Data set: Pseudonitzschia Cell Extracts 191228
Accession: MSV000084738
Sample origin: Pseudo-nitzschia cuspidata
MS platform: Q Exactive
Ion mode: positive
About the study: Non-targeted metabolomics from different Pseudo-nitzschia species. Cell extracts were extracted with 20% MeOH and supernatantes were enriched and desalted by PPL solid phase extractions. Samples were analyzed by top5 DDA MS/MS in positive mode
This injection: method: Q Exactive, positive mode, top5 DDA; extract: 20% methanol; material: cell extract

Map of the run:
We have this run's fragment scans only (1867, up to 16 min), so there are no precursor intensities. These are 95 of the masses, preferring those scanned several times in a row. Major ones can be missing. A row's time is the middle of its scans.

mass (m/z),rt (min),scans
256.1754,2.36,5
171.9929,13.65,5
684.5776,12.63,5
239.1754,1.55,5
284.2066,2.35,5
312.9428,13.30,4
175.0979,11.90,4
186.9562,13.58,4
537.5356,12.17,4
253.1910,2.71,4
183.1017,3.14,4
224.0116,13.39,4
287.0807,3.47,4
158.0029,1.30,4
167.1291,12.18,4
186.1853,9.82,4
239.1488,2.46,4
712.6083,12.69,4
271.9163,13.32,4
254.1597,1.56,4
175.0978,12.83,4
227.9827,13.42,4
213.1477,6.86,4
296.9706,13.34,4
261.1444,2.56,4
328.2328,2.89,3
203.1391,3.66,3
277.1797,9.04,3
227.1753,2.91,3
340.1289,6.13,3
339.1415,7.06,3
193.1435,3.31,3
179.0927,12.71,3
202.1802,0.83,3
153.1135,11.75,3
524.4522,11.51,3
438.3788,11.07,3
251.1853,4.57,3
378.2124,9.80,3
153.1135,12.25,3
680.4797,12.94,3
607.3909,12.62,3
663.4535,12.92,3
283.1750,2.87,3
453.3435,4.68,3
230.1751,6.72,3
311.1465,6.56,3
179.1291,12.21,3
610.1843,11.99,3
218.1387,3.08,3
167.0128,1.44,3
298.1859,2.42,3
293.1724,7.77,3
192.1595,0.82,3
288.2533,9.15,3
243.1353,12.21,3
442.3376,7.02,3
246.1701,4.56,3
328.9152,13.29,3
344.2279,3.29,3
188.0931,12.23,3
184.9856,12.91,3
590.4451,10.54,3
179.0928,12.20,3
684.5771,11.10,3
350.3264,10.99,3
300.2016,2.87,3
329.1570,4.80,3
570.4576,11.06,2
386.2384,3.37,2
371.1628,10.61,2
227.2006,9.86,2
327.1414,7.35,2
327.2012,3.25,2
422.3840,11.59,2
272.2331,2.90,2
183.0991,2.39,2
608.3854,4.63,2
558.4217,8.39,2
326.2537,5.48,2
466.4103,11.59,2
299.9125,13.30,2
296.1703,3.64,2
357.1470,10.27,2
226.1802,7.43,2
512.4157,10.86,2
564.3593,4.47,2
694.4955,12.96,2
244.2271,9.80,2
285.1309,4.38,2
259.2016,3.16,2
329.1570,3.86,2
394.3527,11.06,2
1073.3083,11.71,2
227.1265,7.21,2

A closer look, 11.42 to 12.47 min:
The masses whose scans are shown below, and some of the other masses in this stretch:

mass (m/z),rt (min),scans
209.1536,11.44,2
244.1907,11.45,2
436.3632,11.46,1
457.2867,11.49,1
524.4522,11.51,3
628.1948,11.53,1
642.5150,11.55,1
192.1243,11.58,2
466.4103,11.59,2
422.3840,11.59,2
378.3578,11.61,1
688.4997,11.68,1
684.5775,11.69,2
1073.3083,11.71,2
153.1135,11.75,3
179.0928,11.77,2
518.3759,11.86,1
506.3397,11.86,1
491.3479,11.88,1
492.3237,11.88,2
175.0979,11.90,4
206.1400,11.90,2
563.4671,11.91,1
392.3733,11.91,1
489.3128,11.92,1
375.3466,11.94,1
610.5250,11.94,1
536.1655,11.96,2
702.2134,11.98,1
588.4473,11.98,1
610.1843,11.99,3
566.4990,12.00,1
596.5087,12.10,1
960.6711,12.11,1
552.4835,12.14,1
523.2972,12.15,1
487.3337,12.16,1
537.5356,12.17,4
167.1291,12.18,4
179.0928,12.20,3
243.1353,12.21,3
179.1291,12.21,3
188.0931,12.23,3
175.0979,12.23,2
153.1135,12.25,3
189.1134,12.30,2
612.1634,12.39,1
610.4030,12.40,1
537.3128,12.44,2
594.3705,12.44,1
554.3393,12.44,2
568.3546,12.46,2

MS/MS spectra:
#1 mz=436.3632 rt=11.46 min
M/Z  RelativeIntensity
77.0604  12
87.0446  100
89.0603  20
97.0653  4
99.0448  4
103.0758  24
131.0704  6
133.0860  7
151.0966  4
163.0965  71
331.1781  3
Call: Tentative composition C23H50NO6+.
Fragment ions:
77.0604 C3H9O2+
87.0446 C4H7O2+
97.0653 C6H9O+
103.0758 C5H11O2+
131.0704 C6H11O3+
151.0966 C6H15O4+
163.0965 C7H15O4+

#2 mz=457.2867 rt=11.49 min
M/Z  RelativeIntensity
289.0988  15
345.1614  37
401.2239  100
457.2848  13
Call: Ion C28H42O3P+, likely [M+H]+ of C28H41O3P; structure open.
Ranked candidates for C28H41O3P [M+H]+:
CC(C)(C)c1cc(C(C)(C)C)c2op(O)oc3c(C(C)(C)C)cc(C(C)(C)C)cc3c2c1: 0.27
not listed: 0.73
Fragment ions:
289.0988 C16H18O3P+
345.1614 C20H26O3P+
401.2239 C24H34O3P+ loss of C4H8
457.2848 C28H42O3P+ (precursor)

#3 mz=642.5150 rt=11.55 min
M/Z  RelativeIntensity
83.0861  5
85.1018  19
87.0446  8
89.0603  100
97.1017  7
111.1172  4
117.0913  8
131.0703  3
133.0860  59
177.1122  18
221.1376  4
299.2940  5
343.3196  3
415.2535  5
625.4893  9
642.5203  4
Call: [M+NH4]+ of C33H68O10; a weak lead is CCCCCCCCCCCCCCCOCCOCCOCCOCCOCCOCCOCCOCCOCCO or something close to it. Likely class: Organooxygen compounds.
Fragment ions:
83.0861 C6H11+
85.1018 C6H13+
87.0446 C4H7O2+
89.0603 C4H9O2+
97.1017 C7H13+
117.0913 C6H13O2+
133.0860 C6H13O3+
177.1122 C8H17O4+
625.4893 C33H69O10+ loss of NH3
642.5203 C33H72NO10+ (precursor)

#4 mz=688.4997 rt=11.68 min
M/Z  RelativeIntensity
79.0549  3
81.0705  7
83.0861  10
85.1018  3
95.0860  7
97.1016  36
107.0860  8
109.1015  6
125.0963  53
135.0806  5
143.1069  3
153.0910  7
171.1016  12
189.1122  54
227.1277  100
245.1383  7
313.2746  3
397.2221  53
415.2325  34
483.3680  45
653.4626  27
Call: Tentative composition C37H70NO10+.
Fragment ions:
81.0705 C6H9+
83.0861 C6H11+
95.0860 C7H11+
97.1016 C7H13+
107.0860 C8H11+
109.1015 C8H13+
125.0963 C8H13O+
135.0806 C9H11O+
153.0910 C9H13O2+
171.1016 C9H15O3+
189.1122 C9H17O4+
227.1277 C12H19O4+
245.1383 C12H21O5+
483.3680 C28H51O6+
653.4626 C37H65O9+ loss of H2O + NH3

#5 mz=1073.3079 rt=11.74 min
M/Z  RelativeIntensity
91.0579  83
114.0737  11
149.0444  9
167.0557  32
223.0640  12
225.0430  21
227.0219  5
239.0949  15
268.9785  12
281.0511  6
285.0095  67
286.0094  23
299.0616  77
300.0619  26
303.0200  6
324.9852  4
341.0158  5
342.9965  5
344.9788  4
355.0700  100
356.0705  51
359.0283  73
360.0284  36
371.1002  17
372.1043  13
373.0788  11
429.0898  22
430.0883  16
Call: Likely siloxane background ion.

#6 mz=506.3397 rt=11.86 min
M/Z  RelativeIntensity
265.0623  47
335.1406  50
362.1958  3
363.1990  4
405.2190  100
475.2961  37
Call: The ion is C29H49NO4P+. This ion alone may not settle the call.
Fragment ions:
265.0623 C13H14O4P+
405.2190 C23H34O4P+

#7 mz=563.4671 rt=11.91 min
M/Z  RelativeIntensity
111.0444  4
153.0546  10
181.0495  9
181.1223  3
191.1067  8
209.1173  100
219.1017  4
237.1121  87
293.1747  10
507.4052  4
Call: Ion C35H63O5+, likely [M+H]+ of C35H62O5; structure open.
Fragment ions:
111.0444 C6H7O2+
153.0546 C8H9O3+
181.0495 C9H9O4+
191.1067 C12H15O2+
209.1173 C12H17O3+
237.1121 C13H17O4+
293.1747 C17H25O4+

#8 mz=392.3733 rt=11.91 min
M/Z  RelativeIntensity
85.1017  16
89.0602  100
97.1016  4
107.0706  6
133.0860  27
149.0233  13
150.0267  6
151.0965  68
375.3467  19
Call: [M+NH4]+ of C22H46O4; probably 2-[2-(2-hexadecoxyethoxy)ethoxy]ethanol, CCCCCCCCCCCCCCCCOCCOCCOCCO or a near isomer.
Fragment ions:
85.1017 C6H13+
107.0706 C4H11O3+
151.0965 C6H15O4+

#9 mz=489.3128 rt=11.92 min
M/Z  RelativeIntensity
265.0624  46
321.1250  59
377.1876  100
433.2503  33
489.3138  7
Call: Ion C29H46O4P+, likely [M+H]+ of C29H45O4P; structure open. Likely class: Organic phosphoric acids and derivatives.
Fragment ions:
265.0624 C13H14O4P+
321.1250 C17H22O4P+
377.1876 C21H30O4P+
433.2503 C25H38O4P+ loss of C4H8
489.3138 C29H46O4P+ (precursor)

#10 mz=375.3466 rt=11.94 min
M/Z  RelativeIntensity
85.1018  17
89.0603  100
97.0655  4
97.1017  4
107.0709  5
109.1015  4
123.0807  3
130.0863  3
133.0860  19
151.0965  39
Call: Comes out with scan 8, and the two masses fit one molecule, C22H46O4, as [M+NH4]+ there and [M+H]+ here. [M+H]+ of C22H46O4; a weak lead is 2-[2-(2-hexadecoxyethoxy)ethoxy]ethanol, CCCCCCCCCCCCCCCCOCCOCCOCCO or something close to it. Likely class: Organooxygen compounds.
Fragment ions:
85.1018 C6H13+
97.0655 C6H9O+
97.1017 C7H13+
107.0709 C4H11O3+
109.1015 C8H13+
151.0965 C6H15O4+

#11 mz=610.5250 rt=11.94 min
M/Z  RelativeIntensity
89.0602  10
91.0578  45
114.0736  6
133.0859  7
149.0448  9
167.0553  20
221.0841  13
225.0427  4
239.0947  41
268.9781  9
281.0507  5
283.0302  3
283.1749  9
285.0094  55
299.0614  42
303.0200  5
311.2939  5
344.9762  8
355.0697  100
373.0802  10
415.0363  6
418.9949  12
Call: Likely siloxane background ion.

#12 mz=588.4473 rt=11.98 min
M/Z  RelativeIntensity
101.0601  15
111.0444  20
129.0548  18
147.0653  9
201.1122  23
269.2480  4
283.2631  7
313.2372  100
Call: Ion C32H62NO8+, likely [M+NH4]+ of C32H58O8; structure open.

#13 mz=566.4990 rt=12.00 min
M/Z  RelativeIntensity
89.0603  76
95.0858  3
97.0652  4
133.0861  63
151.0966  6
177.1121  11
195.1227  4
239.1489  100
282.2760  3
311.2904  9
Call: By mass alone: 133.0861 C6H13O3+, 89.0603 C4H9O2+. Often a marker: 133.0861 (polyethylene glycol unit), 89.0603 (polyethylene glycol unit); isomers are possible.

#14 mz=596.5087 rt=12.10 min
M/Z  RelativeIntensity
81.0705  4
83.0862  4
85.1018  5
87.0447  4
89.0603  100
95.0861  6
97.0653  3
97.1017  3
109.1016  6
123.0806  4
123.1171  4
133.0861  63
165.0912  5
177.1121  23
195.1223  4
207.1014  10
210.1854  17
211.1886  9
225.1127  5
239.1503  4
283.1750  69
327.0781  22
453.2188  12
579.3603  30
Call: Tentative composition C32H70NO8+. This spectrum alone may not be enough to confirm it.
Ranked candidates for C32H66O8 [M+NH4]+:
CCCCCCCCCCCCCCCCCCOCCOCCOCCOCCOCCOCCOCCO: 0.29
not listed: 0.71
Fragment ions:
81.0705 C6H9+
83.0862 C6H11+
85.1018 C6H13+
87.0447 C4H7O2+
95.0861 C7H11+
109.1016 C8H13+
123.0806 C8H11O+
165.0912 C10H13O2+
207.1014 C12H15O3+
210.1854 C13H24NO+
225.1127 C12H17O4+
239.1503 C10H23O6+
283.1750 C12H27O7+

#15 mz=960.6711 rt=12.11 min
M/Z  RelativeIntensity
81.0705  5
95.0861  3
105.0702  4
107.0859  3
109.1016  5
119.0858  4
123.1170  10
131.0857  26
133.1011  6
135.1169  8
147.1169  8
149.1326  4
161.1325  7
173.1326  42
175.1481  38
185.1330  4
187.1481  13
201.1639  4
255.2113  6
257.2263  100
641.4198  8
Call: Ion C62H90NO7+, likely [M+NH4]+ of C62H86O7; structure open.
Fragment ions:
81.0705 C6H9+
109.1016 C8H13+
119.0858 C9H11+
123.1170 C9H15+
131.0857 C10H11+
133.1011 C10H13+
135.1169 C10H15+
147.1169 C11H15+
161.1325 C12H17+
173.1326 C13H17+
175.1481 C13H19+
187.1481 C14H19+
201.1639 C15H21+
255.2113 C19H27+
257.2263 C19H29+

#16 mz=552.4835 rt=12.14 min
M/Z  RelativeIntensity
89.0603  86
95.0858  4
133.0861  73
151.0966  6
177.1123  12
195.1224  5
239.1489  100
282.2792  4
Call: Tentative composition C30H66NO7+.
Ranked candidates for C30H62O7 [M+NH4]+:
CCCCCCCCCCCCCCCCCCOCCOCCOCCOCCOCCOCCO: 0.25
CCCCCCCCCCCCCCCCCCC(O)COCCOCCOCCOCCOCCO: 0.16
not listed: 0.59
Fragment ions:
151.0966 C6H15O4+
195.1224 C8H19O5+
239.1489 C10H23O6+

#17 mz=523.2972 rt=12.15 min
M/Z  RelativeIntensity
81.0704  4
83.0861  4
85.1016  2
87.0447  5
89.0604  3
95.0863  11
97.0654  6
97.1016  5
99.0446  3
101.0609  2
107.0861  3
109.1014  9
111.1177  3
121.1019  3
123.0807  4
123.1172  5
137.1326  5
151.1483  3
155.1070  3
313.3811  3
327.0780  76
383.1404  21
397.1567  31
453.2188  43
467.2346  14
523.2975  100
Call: Tentative composition C32H44O4P+.
Ranked candidates for C32H43O4P [M+H]+:
CCC(C)(C)c1ccc(OP(=O)(Oc2ccc(C(C)(C)C)cc2)Oc2ccc(C(C)(C)CC)cc2)cc1 (in silico): 0.12
not listed: 0.88
Fragment ions:
81.0704 C6H9+
83.0861 C6H11+
95.0863 C7H11+
97.0654 C6H9O+
97.1016 C7H13+
107.0861 C8H11+
109.1014 C8H13+
111.1177 C8H15+
123.0807 C8H11O+
123.1172 C9H15+
137.1326 C10H17+
327.0780 C18H16O4P+
397.1567 C23H26O4P+
453.2188 C27H34O4P+ loss of C5H10
467.2346 C28H36O4P+ loss of C4H8
523.2975 C32H44O4P+ (precursor)

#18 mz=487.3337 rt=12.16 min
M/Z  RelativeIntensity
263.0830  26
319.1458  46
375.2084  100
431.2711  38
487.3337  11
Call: Ion C30H48O3P+, likely [M+H]+ of C30H47O3P; structure open.
Ranked candidates for C30H47O3P [M+H]+:
CCP(=O)(Oc1ccc(C(C)(C)C)cc1C(C)(C)C)Oc1ccc(C(C)(C)C)cc1C(C)(C)C (in silico): 0.08
bis(2,4-ditert-butyl-6-methylphenyl) hydrogen phosphite, Cc1cc(C(C)(C)C)cc(C(C)(C)C)c1OP(O)Oc1c(C)cc(C(C)(C)C)cc1C(C)(C)C: 0.06
bis(2,4-ditert-butylphenyl) ethyl phosphite, CCOP(Oc1ccc(C(C)(C)C)cc1C(C)(C)C)Oc1ccc(C(C)(C)C)cc1C(C)(C)C: 0.04
bis(2,6-ditert-butyl-4-methylphenyl) hydrogen phosphite, Cc1cc(C(C)(C)C)c(OP(O)Oc2c(C(C)(C)C)cc(C)cc2C(C)(C)C)c(C(C)(C)C)c1: 0.04
not listed: 0.78
Fragment ions:
263.0830 C14H16O3P+
319.1458 C18H24O3P+
375.2084 C22H32O3P+
431.2711 C26H40O3P+ loss of C4H8
487.3337 C30H48O3P+ (precursor)

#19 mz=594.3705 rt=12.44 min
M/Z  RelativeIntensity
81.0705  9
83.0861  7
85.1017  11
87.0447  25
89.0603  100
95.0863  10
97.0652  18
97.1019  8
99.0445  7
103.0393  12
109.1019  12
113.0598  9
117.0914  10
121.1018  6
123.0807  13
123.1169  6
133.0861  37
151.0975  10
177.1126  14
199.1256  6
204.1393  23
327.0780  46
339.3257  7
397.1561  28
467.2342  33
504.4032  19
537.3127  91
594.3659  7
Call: By mass alone: 133.0861 C6H13O3+, 123.1169 C9H15+, 123.0807 C8H11O+, 121.1018 C9H13+, 117.0914 C6H13O2+, 113.0598 C6H9O2+, 109.1019 C8H13+, 103.0393 C4H7O3+, 99.0445 C5H7O2+, 97.1019 C7H13+, 97.0652 C6H9O+, 95.0863 C7H11+, 89.0603 C4H9O2+, 87.0447 C4H7O2+, 85.1017 C6H13+, 83.0861 C6H11+, 81.0705 C6H9+. Often a marker: 133.0861 (polyethylene glycol unit), 89.0603 (polyethylene glycol unit); isomers are possible.

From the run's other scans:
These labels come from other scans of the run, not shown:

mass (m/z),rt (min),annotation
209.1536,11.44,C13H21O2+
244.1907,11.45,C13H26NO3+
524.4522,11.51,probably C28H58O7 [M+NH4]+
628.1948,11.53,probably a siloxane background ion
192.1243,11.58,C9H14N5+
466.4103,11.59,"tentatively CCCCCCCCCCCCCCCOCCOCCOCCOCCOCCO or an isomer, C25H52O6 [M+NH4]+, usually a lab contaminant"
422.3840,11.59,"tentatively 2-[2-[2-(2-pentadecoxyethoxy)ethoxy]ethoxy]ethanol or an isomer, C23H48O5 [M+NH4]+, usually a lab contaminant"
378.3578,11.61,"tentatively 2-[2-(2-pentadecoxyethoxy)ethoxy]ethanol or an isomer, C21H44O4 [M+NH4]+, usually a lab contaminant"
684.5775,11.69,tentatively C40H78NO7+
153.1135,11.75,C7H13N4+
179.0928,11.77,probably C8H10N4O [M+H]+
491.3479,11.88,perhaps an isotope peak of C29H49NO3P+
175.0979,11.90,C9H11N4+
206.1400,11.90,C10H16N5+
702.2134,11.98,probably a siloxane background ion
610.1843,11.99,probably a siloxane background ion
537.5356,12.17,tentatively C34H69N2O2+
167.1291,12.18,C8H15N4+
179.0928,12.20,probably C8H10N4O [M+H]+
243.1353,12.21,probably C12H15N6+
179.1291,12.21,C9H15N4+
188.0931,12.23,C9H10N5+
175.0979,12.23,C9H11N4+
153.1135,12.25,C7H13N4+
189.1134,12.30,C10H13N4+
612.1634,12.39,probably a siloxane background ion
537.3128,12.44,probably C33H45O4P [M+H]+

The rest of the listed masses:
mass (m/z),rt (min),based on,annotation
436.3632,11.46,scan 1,tentatively C23H50NO6+
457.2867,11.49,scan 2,probably C28H41O3P [M+H]+
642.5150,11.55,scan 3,"tentatively CCCCCCCCCCCCCCCOCCOCCOCCOCCOCCOCCOCCOCCOCCO or an isomer, C33H68O10 [M+NH4]+, usually a lab contaminant"
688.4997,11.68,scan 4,tentatively C37H70NO10+
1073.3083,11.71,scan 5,probably a siloxane background ion
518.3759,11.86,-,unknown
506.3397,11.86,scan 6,probably C29H49NO4P+
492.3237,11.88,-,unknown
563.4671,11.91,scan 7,probably C35H62O5 [M+H]+
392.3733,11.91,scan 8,"likely 2-[2-(2-hexadecoxyethoxy)ethoxy]ethanol or an isomer, C22H46O4 [M+NH4]+, usually a lab contaminant"
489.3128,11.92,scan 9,probably C29H45O4P [M+H]+
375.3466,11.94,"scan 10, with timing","probably [M+H]+ of the molecule that gives 392.3733 (likely 2-[2-(2-hexadecoxyethoxy)ethoxy]ethanol or an isomer), usually a lab contaminant"
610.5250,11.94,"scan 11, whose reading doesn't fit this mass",unknown
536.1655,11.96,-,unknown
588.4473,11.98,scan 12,probably C32H58O8 [M+NH4]+
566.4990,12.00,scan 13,unknown
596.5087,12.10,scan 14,tentatively C32H70NO8+
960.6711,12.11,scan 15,probably C62H86O7 [M+NH4]+
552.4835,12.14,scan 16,tentatively C30H66NO7+
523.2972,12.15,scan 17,tentatively C32H44O4P+
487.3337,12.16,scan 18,probably C30H47O3P [M+H]+
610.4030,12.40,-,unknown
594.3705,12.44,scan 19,unknown
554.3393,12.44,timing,probably [M+NH4]+ of the molecule that gives 537.3128 (C33H45O4P)
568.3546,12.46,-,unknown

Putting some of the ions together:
- At 11.91 min, 2 masses probably come from one molecule, likely 2-[2-(2-hexadecoxyethoxy)ethoxy]ethanol or an isomer (C22H46O4), usually a lab contaminant: 392.3733 [M+NH4]+ and 375.3466 [M+H]+.
- At 12.44 min, 2 masses probably come from one molecule, C33H45O4P: 537.3128 [M+H]+ and 554.3393 [M+NH4]+.